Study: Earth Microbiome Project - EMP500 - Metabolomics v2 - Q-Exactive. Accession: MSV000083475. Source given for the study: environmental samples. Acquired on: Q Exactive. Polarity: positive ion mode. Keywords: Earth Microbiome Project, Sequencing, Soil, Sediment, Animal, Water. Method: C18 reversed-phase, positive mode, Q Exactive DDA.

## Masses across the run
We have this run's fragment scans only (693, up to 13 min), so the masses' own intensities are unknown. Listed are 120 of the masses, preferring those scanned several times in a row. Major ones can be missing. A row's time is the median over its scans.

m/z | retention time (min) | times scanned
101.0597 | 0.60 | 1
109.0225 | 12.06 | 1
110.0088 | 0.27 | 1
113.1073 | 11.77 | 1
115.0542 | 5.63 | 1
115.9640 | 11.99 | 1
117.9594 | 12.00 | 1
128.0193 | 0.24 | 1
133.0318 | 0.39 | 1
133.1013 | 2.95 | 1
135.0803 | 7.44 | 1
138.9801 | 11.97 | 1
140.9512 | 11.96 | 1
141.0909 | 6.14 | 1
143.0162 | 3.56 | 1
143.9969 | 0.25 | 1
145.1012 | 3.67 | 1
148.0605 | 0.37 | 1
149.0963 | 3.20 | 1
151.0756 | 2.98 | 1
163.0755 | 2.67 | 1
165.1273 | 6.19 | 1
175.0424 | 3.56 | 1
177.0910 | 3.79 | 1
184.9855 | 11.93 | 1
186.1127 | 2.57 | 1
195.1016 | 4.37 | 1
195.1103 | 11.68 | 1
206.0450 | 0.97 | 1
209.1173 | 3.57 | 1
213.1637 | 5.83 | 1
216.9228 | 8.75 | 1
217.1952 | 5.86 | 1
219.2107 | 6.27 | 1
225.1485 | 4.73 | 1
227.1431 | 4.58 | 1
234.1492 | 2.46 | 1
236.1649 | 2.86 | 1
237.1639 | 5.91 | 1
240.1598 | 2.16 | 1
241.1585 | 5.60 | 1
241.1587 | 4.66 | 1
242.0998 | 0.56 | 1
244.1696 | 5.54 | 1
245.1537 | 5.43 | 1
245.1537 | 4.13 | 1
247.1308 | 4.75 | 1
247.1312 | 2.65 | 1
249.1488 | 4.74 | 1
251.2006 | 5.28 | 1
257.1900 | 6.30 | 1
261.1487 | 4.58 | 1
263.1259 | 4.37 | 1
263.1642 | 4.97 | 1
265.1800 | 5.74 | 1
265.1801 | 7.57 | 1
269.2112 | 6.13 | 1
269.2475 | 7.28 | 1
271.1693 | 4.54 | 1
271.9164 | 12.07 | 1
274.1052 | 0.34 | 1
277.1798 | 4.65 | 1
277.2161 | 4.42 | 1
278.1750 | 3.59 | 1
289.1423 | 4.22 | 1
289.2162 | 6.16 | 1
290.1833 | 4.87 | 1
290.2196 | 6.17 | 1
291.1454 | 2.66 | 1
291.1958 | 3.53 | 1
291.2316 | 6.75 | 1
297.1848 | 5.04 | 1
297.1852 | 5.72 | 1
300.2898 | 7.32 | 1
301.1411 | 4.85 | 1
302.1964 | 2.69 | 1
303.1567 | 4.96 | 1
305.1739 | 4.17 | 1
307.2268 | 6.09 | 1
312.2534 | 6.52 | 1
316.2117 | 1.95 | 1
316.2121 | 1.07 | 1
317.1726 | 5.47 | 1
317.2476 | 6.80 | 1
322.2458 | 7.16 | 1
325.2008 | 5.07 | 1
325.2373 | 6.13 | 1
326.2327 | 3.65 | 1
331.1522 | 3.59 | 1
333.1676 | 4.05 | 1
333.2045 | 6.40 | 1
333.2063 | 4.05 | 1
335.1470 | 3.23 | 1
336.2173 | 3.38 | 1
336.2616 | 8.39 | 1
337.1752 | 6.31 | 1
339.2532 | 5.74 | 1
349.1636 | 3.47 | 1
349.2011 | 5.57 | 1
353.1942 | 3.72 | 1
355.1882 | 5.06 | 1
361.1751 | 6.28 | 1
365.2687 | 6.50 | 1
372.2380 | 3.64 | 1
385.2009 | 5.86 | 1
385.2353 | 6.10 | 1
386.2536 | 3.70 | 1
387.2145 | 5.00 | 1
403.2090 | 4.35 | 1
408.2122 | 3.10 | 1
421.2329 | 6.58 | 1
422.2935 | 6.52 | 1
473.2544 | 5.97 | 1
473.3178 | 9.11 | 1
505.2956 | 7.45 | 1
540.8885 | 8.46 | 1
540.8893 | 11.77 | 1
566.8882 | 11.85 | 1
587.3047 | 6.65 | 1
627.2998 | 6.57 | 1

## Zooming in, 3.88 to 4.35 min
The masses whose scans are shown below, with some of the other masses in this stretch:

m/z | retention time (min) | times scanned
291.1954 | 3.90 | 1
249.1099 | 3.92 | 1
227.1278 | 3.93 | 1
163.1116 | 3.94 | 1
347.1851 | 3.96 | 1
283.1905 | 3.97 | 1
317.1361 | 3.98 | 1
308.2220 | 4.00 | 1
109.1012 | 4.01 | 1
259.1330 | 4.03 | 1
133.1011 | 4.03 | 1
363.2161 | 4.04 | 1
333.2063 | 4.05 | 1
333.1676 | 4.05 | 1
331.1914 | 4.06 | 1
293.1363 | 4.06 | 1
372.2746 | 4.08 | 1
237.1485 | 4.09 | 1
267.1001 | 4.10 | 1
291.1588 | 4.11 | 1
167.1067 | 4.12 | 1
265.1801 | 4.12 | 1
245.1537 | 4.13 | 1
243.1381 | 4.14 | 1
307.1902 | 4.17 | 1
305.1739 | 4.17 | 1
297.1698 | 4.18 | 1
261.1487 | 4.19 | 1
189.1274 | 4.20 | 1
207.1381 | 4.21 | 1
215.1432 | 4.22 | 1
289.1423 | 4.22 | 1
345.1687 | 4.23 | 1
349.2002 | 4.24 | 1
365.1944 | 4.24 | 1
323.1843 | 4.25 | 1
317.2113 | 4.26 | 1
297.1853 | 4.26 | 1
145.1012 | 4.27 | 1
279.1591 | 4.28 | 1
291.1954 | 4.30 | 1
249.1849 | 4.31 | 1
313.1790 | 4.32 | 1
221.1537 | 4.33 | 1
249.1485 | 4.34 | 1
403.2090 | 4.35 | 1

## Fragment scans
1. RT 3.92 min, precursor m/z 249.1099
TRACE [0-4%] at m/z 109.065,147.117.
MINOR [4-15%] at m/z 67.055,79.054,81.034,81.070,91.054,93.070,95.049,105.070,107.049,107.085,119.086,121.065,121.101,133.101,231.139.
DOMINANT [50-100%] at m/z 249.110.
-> C12H18NaO4+; most likely C12H18O4 as [M+Na]+. No structure assigned. Another ion of the same compound would help confirm this. Estimated probability 0.72.
Assigned peaks:
67.055 C5H7+
79.054 C6H7+
81.034 C5H5O+
81.070 C6H9+
91.054 C7H7+
93.070 C7H9+
95.049 C6H7O+
105.070 C8H9+
107.049 C7H7O+
107.085 C8H11+
109.065 C7H9O+
119.086 C9H11+
121.065 C8H9O+
147.117 C11H15+
249.110 C12H18NaO4+ (precursor)

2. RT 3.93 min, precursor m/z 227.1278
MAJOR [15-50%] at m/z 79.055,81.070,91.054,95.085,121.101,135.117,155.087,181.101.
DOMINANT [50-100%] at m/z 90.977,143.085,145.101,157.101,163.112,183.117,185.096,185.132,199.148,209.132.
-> Comes out with scan 1, and the two masses fit one molecule, C12H18O4, as [M+Na]+ there and [M+H]+ here. So this ion is probably C12H19O4+.

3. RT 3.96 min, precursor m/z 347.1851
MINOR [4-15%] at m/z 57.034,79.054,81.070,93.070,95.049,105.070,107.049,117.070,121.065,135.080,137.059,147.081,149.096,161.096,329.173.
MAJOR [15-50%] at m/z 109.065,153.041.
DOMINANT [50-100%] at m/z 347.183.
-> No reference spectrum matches. Formula: undetermined. Losses from the precursor: H2O to 329.173. Fragments with one fitting formula: 149.096 C10H13O+, 135.080 C9H11O+, 121.065 C8H9O+, 117.070 C9H9+, 109.065 C7H9O+, 107.049 C7H7O+, 105.070 C8H9+, 95.049 C6H7O+, 93.070 C7H9+, 81.070 C6H9+, 79.054 C6H7+, 57.034 C3H5O+.

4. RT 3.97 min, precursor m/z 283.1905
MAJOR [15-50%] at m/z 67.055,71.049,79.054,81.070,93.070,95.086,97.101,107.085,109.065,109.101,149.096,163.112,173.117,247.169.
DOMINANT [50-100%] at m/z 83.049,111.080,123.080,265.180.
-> The ion is C16H27O4+. Estimated probability 0.99.
Assigned peaks:
67.055 C5H7+
71.049 C4H7O+
79.054 C6H7+
81.070 C6H9+
83.049 C5H7O+
93.070 C7H9+
95.086 C7H11+
97.101 C7H13+
107.085 C8H11+
109.065 C7H9O+
109.101 C8H13+
111.080 C7H11O+
123.080 C8H11O+
149.096 C10H13O+
163.112 C11H15O+
173.117 C9H17O3+
247.169 C16H23O2+
265.180 C16H25O3+

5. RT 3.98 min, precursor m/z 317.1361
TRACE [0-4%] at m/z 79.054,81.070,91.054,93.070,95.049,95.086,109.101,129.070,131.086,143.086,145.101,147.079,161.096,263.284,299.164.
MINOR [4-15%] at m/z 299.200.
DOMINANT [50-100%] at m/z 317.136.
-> Best ion formula, uncertain: C16H22NaO5+. Estimated probability 0.57.
Assigned peaks:
79.054 C6H7+
81.070 C6H9+
91.054 C7H7+
93.070 C7H9+
95.049 C6H7O+
95.086 C7H11+
109.101 C8H13+
129.070 C10H9+
143.086 C11H11+
147.079 C8H12NaO+
161.096 C11H13O+
317.136 C16H22NaO5+ (precursor)

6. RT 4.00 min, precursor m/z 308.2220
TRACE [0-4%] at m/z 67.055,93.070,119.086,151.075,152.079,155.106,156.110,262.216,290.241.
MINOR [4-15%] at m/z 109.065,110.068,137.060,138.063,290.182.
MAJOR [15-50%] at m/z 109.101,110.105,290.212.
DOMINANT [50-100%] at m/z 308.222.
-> Tentatively O=C(O)CC1(CN2CC3(CCCCC3)CC2=O)CCCCC1 (C18H29NO3, [M+H]+). Estimated probability 0.54.
Assigned peaks:
67.055 C5H7+
93.070 C7H9+
109.065 C7H9O+
109.101 C8H13+
119.086 C9H11+
137.060 C8H9O2+
151.075 C9H11O2+
155.106 C9H15O2+
262.216 C17H28NO+
290.212 C18H28NO2+
308.222 C18H30NO3+ (precursor)
Structure candidates for C18H29NO3 [M+H]+, most likely first:
0.54 O=C(O)CC1(CN2CC3(CCCCC3)CC2=O)CCCCC1
0.46 not listed

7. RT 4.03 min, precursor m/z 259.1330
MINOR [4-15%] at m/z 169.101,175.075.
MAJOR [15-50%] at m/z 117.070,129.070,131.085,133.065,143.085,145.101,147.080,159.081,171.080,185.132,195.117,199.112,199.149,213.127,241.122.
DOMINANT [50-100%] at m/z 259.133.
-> The ion is C16H19O3+. Estimated probability 0.99.
Assigned peaks:
117.070 C9H9+
129.070 C10H9+
133.065 C9H9O+
143.085 C11H11+
147.080 C10H11O+
159.081 C11H11O+
169.101 C13H13+
171.080 C12H11O+
175.075 C11H11O2+
185.132 C14H17+
195.117 C15H15+
199.112 C14H15O+
213.127 C15H17O+
241.122 C16H17O2+
259.133 C16H19O3+ (precursor)

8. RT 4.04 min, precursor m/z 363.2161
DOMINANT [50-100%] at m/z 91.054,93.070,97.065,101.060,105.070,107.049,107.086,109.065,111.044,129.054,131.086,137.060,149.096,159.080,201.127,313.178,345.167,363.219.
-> C21H31O5+; most likely C21H30O5 as [M+H]+. No structure assigned. Estimated probability 0.82.
Assigned peaks:
91.054 C7H7+
93.070 C7H9+
97.065 C6H9O+
101.060 C5H9O2+
105.070 C8H9+
107.049 C7H7O+
107.086 C8H11+
109.065 C7H9O+
111.044 C6H7O2+
129.054 C6H9O3+
137.060 C8H9O2+
149.096 C10H13O+
159.080 C11H11O+
201.127 C14H17O+
363.219 C21H31O5+ (precursor)

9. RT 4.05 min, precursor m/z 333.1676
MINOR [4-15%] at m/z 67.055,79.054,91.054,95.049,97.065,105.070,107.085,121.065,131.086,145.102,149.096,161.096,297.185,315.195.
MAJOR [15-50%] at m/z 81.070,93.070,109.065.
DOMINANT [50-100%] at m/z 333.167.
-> The ion is C17H26NaO5+. Another ion of the same compound would help confirm this. Estimated probability 0.92.
Assigned peaks:
67.055 C5H7+
79.054 C6H7+
81.070 C6H9+
91.054 C7H7+
93.070 C7H9+
95.049 C6H7O+
97.065 C6H9O+
105.070 C8H9+
107.085 C8H11+
109.065 C7H9O+
121.065 C8H9O+
149.096 C10H13O+
161.096 C11H13O+
333.167 C17H26NaO5+ (precursor)

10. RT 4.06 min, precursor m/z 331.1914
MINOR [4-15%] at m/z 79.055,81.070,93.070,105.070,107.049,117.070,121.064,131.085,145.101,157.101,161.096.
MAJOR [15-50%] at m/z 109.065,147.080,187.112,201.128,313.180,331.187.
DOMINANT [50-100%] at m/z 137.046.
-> The ion is C20H27O4+. Estimated probability 0.94.
Assigned peaks:
79.055 C6H7+
81.070 C6H9+
93.070 C7H9+
105.070 C8H9+
107.049 C7H7O+
109.065 C7H9O+
117.070 C9H9+
121.064 C8H9O+
147.080 C10H11O+
157.101 C12H13+
161.096 C11H13O+
187.112 C13H15O+
201.128 C14H17O+
313.180 C20H25O3+
331.187 C20H27O4+ (precursor)

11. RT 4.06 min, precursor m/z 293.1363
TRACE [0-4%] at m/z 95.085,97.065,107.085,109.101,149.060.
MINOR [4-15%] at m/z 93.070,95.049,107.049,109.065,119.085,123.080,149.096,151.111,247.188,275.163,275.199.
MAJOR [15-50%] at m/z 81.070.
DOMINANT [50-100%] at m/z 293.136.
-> Best ion formula, uncertain: C14H22NaO5+. This scan alone may not settle the call. Estimated probability 0.68.
Assigned peaks:
81.070 C6H9+
93.070 C7H9+
95.049 C6H7O+
95.085 C7H11+
97.065 C6H9O+
107.049 C7H7O+
107.085 C8H11+
109.065 C7H9O+
109.101 C8H13+
119.085 C9H11+
123.080 C8H11O+
149.060 C9H9O2+
149.096 C10H13O+
151.111 C10H15O+
293.136 C14H22NaO5+ (precursor)

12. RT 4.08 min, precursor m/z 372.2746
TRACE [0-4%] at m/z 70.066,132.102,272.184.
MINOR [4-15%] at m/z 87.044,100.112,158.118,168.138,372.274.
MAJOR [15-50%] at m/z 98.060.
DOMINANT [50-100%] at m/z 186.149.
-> Best ion formula, uncertain: C20H38NO5+. This scan alone may not settle the call. Estimated probability 0.86.
Assigned peaks:
87.044 C4H7O2+
98.060 C5H8NO+
100.112 C6H14N+
158.118 C8H16NO2+
168.138 C10H18NO+
186.149 C10H20NO2+
372.274 C20H38NO5+ (precursor)

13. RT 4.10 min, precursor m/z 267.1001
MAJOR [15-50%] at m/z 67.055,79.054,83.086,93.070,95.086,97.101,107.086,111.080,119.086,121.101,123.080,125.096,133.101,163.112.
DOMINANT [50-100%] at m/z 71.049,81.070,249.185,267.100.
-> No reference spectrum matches. Formula: undetermined. Fragments with one fitting formula: 163.112 C11H15O+, 125.096 C8H13O+, 123.080 C8H11O+, 119.086 C9H11+, 111.080 C7H11O+, 107.086 C8H11+, 97.101 C7H13+, 95.086 C7H11+, 93.070 C7H9+, 83.086 C6H11+, 81.070 C6H9+, 79.054 C6H7+, 71.049 C4H7O+, 67.055 C5H7+.

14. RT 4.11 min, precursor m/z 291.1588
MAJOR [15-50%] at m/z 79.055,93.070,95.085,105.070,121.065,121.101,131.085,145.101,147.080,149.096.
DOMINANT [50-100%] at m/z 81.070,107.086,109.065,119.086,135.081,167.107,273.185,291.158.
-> The ion is C17H23O4+. Another ion of the same compound would help confirm this. Estimated probability 0.97.
Assigned peaks:
79.055 C6H7+
81.070 C6H9+
93.070 C7H9+
95.085 C7H11+
105.070 C8H9+
107.086 C8H11+
109.065 C7H9O+
119.086 C9H11+
121.065 C8H9O+
135.081 C9H11O+
147.080 C10H11O+
149.096 C10H13O+
167.107 C10H15O2+
291.158 C17H23O4+ (precursor)

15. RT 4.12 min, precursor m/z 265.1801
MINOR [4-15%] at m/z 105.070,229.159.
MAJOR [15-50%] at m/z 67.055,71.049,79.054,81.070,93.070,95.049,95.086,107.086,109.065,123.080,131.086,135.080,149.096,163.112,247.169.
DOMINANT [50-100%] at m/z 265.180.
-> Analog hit: FA 18:3;O2 | [M+H-H2O]+ | delta -28.0313 | -C2H4. That gives C16H25O3+. The scaffold is a hypothesis.
Assigned peaks:
67.055 C5H7+
71.049 C4H7O+
79.054 C6H7+
81.070 C6H9+
93.070 C7H9+
95.049 C6H7O+
95.086 C7H11+
105.070 C8H9+
107.086 C8H11+
109.065 C7H9O+
123.080 C8H11O+
135.080 C9H11O+
149.096 C10H13O+
163.112 C11H15O+
247.169 C16H23O2+
265.180 C16H25O3+ (precursor)

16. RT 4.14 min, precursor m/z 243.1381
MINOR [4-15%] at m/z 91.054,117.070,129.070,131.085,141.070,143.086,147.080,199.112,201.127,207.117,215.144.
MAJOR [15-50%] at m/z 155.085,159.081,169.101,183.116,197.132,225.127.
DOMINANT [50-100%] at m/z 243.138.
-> The ion is C16H19O2+. Estimated probability 1.00.
Assigned peaks:
91.054 C7H7+
117.070 C9H9+
129.070 C10H9+
141.070 C11H9+
143.086 C11H11+
147.080 C10H11O+
155.085 C12H11+
159.081 C11H11O+
169.101 C13H13+
183.116 C14H15+
197.132 C15H17+
199.112 C14H15O+
201.127 C14H17O+
207.117 C16H15+
225.127 C16H17O+
243.138 C16H19O2+ (precursor)

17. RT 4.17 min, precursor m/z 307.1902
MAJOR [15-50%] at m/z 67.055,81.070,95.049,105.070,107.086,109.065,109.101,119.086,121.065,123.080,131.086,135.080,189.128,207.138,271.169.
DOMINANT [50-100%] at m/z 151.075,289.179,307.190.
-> Tentatively 5'-Carboxy-gamma-chromanol, Cc1c(O)cc2c(c1C)OC(C)(CCCC(C)C(=O)O)CC2 (C18H26O4, [M+H]+). Estimated probability 0.57.
Assigned peaks:
67.055 C5H7+
81.070 C6H9+
95.049 C6H7O+
105.070 C8H9+
107.086 C8H11+
109.065 C7H9O+
109.101 C8H13+
119.086 C9H11+
121.065 C8H9O+
123.080 C8H11O+
135.080 C9H11O+
151.075 C9H11O2+
189.128 C13H17O+
207.138 C13H19O2+
271.169 C18H23O2+
289.179 C18H25O3+
307.190 C18H27O4+ (precursor)
Structure candidates for C18H26O4 [M+H]+, most likely first:
0.57 5'-Carboxy-gamma-chromanol, Cc1c(O)cc2c(c1C)OC(C)(CCCC(C)C(=O)O)CC2
0.43 not listed

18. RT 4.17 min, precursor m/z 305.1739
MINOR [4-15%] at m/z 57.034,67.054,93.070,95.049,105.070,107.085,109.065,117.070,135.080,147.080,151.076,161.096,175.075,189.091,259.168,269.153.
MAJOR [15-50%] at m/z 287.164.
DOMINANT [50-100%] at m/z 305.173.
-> Best ion formula, uncertain: C18H25O4+. This scan alone may not settle the call. Estimated probability 0.86.
Assigned peaks:
57.034 C3H5O+
67.054 C5H7+
93.070 C7H9+
95.049 C6H7O+
105.070 C8H9+
107.085 C8H11+
109.065 C7H9O+
117.070 C9H9+
135.080 C9H11O+
147.080 C10H11O+
151.076 C9H11O2+
161.096 C11H13O+
175.075 C11H11O2+
189.091 C12H13O2+
269.153 C18H21O2+
287.164 C18H23O3+
305.173 C18H25O4+ (precursor)

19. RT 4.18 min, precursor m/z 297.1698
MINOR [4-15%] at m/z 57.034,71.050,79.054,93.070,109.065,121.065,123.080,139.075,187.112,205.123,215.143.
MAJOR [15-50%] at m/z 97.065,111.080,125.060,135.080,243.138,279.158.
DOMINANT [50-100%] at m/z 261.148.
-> The ion is C16H25O5+. Estimated probability 1.00.
Assigned peaks:
57.034 C3H5O+
71.050 C4H7O+
79.054 C6H7+
93.070 C7H9+
97.065 C6H9O+
109.065 C7H9O+
111.080 C7H11O+
121.065 C8H9O+
123.080 C8H11O+
125.060 C7H9O2+
135.080 C9H11O+
139.075 C8H11O2+
187.112 C13H15O+
205.123 C13H17O2+
215.143 C15H19O+
243.138 C16H19O2+
261.148 C16H21O3+
279.158 C16H23O4+

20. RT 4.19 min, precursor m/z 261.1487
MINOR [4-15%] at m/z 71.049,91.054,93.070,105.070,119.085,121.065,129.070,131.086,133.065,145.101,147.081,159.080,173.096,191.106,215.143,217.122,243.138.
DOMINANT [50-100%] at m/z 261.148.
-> The ion is C16H21O3+. Estimated probability 1.00.
Assigned peaks:
71.049 C4H7O+
91.054 C7H7+
93.070 C7H9+
105.070 C8H9+
119.085 C9H11+
121.065 C8H9O+
129.070 C10H9+
133.065 C9H9O+
147.081 C10H11O+
159.080 C11H11O+
173.096 C12H13O+
191.106 C12H15O2+
215.143 C15H19O+
217.122 C14H17O2+
243.138 C16H19O2+
261.148 C16H21O3+ (precursor)

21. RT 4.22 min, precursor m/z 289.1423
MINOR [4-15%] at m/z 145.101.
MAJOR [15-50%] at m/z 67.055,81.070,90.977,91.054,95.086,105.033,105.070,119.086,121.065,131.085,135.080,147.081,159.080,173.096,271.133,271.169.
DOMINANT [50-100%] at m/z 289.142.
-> C15H22NaO4+; most likely C15H22O4 as [M+Na]+. No structure assigned. This scan alone may not settle the call. Estimated probability 0.78.
Assigned peaks:
67.055 C5H7+
81.070 C6H9+
91.054 C7H7+
95.086 C7H11+
105.033 C7H5O+
105.070 C8H9+
119.086 C9H11+
121.065 C8H9O+
135.080 C9H11O+
147.081 C10H11O+
159.080 C11H11O+
173.096 C12H13O+
289.142 C15H22NaO4+ (precursor)

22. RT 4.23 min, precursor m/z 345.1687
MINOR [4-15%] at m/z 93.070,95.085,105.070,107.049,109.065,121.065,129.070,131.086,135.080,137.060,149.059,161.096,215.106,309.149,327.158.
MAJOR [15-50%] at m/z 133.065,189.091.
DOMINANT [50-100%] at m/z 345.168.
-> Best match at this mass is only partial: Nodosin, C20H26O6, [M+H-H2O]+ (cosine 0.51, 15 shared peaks). Tentative formulas, best first: C20H25O5+, score 0.85. Assuming C20H25O5+: assigned ions: 327.158 C20H23O4+, 309.149 C20H21O3+, 215.106 C14H15O2+, 189.091 C12H13O2+, 161.096 C11H13O+, 149.059 C9H9O2+, 137.060 C8H9O2+, 135.080 C9H11O+, 133.065 C9H9O+, 129.070 C10H9+, 121.065 C8H9O+, 109.065 C7H9O+, 107.049 C7H7O+, 105.070 C8H9+, 95.085 C7H11+, 93.070 C7H9+. Losses from the precursor: H2O to 327.158.

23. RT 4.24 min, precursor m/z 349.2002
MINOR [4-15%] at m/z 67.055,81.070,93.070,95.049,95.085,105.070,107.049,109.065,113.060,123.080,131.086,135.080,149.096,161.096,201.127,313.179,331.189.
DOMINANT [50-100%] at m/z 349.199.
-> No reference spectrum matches. Formula: undetermined. Losses from the precursor: H2O to 331.189, 2 H2O to 313.179. Fragments with one fitting formula: 149.096 C10H13O+, 135.080 C9H11O+, 123.080 C8H11O+, 113.060 C6H9O2+, 109.065 C7H9O+, 107.049 C7H7O+, 105.070 C8H9+, 95.085 C7H11+, 95.049 C6H7O+, 93.070 C7H9+, 81.070 C6H9+, 67.055 C5H7+.

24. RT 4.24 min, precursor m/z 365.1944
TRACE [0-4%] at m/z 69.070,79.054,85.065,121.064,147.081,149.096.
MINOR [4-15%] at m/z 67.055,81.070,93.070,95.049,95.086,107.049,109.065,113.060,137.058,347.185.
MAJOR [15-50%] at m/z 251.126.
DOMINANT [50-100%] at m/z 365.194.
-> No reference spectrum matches. Formula: undetermined. Fragments with one fitting formula: 149.096 C10H13O+, 113.060 C6H9O2+, 109.065 C7H9O+, 107.049 C7H7O+, 95.086 C7H11+, 95.049 C6H7O+, 93.070 C7H9+, 85.065 C5H9O+, 81.070 C6H9+, 79.054 C6H7+, 69.070 C5H9+, 67.055 C5H7+.

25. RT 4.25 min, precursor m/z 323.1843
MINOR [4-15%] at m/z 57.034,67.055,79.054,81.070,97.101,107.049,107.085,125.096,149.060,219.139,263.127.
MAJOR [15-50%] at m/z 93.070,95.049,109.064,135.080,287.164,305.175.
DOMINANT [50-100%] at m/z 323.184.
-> The ion is C18H27O5+. Another ion of the same compound would help confirm this. Estimated probability 0.95.
Assigned peaks:
57.034 C3H5O+
67.055 C5H7+
79.054 C6H7+
81.070 C6H9+
93.070 C7H9+
95.049 C6H7O+
97.101 C7H13+
107.049 C7H7O+
107.085 C8H11+
109.064 C7H9O+
125.096 C8H13O+
135.080 C9H11O+
149.060 C9H9O2+
263.127 C15H19O4+
287.164 C18H23O3+
305.175 C18H25O4+
323.184 C18H27O5+ (precursor)

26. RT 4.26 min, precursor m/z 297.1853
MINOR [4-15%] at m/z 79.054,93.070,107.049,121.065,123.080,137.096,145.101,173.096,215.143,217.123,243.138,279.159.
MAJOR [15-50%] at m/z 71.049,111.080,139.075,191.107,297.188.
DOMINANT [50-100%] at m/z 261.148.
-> Best ion formula, uncertain: C20H25O2+. Possibly formed in the source. Estimated probability 0.75.
Assigned peaks:
71.049 C4H7O+
79.054 C6H7+
93.070 C7H9+
107.049 C7H7O+
111.080 C7H11O+
121.065 C8H9O+
123.080 C8H11O+
137.096 C9H13O+
139.075 C8H11O2+
173.096 C12H13O+
191.107 C12H15O2+
215.143 C15H19O+
217.123 C14H17O2+
243.138 C16H19O2+
297.188 C20H25O2+ (precursor)

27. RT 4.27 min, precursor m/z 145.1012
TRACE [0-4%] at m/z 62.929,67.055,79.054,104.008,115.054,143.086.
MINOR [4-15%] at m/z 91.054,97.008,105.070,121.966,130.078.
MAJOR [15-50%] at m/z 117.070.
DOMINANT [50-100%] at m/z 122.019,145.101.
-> The ion is C11H13+.

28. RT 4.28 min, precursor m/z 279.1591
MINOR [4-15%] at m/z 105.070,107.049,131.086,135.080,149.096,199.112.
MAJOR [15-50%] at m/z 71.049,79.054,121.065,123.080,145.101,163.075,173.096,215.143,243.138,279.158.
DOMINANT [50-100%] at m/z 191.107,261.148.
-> The ion is C16H23O4+. Estimated probability 1.00.
Assigned peaks:
71.049 C4H7O+
79.054 C6H7+
105.070 C8H9+
107.049 C7H7O+
121.065 C8H9O+
123.080 C8H11O+
135.080 C9H11O+
149.096 C10H13O+
163.075 C10H11O2+
173.096 C12H13O+
191.107 C12H15O2+
199.112 C14H15O+
215.143 C15H19O+
243.138 C16H19O2+
261.148 C16H21O3+
279.158 C16H23O4+ (precursor)

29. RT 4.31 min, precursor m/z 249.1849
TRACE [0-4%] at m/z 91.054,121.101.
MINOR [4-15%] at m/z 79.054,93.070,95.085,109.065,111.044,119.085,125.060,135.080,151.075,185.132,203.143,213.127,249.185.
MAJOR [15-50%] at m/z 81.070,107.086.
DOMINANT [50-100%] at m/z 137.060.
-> C16H25O2+; most likely C16H24O2 as [M+H]+. No structure assigned. Estimated probability 0.70.
Assigned peaks:
79.054 C6H7+
81.070 C6H9+
93.070 C7H9+
95.085 C7H11+
107.086 C8H11+
109.065 C7H9O+
111.044 C6H7O2+
119.085 C9H11+
125.060 C7H9O2+
135.080 C9H11O+
137.060 C8H9O2+
151.075 C9H11O2+
185.132 C14H17+
203.143 C14H19O+
249.185 C16H25O2+ (precursor)

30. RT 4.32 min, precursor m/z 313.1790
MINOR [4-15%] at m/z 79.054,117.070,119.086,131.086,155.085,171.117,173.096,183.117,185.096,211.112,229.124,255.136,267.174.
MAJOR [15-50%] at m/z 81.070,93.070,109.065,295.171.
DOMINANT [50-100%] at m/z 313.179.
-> Best ion formula, uncertain: C20H25O3+. Estimated probability 0.84.
Assigned peaks:
79.054 C6H7+
81.070 C6H9+
93.070 C7H9+
109.065 C7H9O+
117.070 C9H9+
119.086 C9H11+
155.085 C12H11+
171.117 C13H15+
173.096 C12H13O+
183.117 C14H15+
185.096 C13H13O+
211.112 C15H15O+
267.174 C19H23O+
313.179 C20H25O3+ (precursor)

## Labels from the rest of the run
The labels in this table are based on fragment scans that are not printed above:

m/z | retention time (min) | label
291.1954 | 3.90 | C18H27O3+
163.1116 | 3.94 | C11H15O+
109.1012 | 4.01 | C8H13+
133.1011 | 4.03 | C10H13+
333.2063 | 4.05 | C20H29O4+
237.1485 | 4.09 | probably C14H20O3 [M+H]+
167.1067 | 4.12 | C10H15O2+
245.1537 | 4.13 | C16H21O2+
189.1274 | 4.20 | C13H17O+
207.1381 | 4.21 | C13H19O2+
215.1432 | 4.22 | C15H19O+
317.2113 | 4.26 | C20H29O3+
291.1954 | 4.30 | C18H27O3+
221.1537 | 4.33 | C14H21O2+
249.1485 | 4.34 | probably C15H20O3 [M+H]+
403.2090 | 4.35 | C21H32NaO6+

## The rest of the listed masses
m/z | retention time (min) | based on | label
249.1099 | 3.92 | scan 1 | probably C12H18O4 [M+Na]+
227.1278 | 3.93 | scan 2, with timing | probably [M+H]+ of the molecule that gives 249.1099 (C12H18O4)
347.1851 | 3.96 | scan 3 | no label
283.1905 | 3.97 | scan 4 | C16H27O4+
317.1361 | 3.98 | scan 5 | tentatively C16H22NaO5+
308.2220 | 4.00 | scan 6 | tentatively O=C(O)CC1(CN2CC3(CCCCC3)CC2=O)CCCCC1, C18H29NO3 [M+H]+
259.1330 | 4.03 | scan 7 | C16H19O3+
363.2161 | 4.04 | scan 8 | probably C21H30O5 [M+H]+
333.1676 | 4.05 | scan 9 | probably C17H26NaO5+
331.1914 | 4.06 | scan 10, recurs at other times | C20H27O4+ (perhaps background, or a peak's tail)
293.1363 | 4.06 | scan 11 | tentatively C14H22NaO5+
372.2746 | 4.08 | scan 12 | tentatively C20H38NO5+
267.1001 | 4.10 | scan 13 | no label
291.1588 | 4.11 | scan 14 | probably C17H23O4+
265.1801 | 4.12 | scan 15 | C16H25O3+
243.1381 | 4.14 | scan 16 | C16H19O2+
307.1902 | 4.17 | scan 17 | tentatively 5'-Carboxy-gamma-chromanol, C18H26O4 [M+H]+
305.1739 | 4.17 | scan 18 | tentatively C18H25O4+
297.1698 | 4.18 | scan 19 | C16H25O5+
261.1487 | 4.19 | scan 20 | C16H21O3+
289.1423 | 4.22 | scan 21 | probably C15H22O4 [M+Na]+
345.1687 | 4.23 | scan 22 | no label
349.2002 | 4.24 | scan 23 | no label
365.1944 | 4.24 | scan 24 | no label
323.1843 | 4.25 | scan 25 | probably C18H27O5+
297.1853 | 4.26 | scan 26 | tentatively C20H25O2+
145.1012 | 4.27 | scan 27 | probably C11H13+
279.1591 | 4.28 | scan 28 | C16H23O4+
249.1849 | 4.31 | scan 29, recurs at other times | probably C16H24O2 [M+H]+ (perhaps background, or a peak's tail)
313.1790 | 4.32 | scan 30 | tentatively C20H25O3+

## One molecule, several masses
- At 3.92 min, 2 masses probably come from one molecule, C12H18O4: 249.1099 [M+Na]+ and 227.1278 [M+H]+.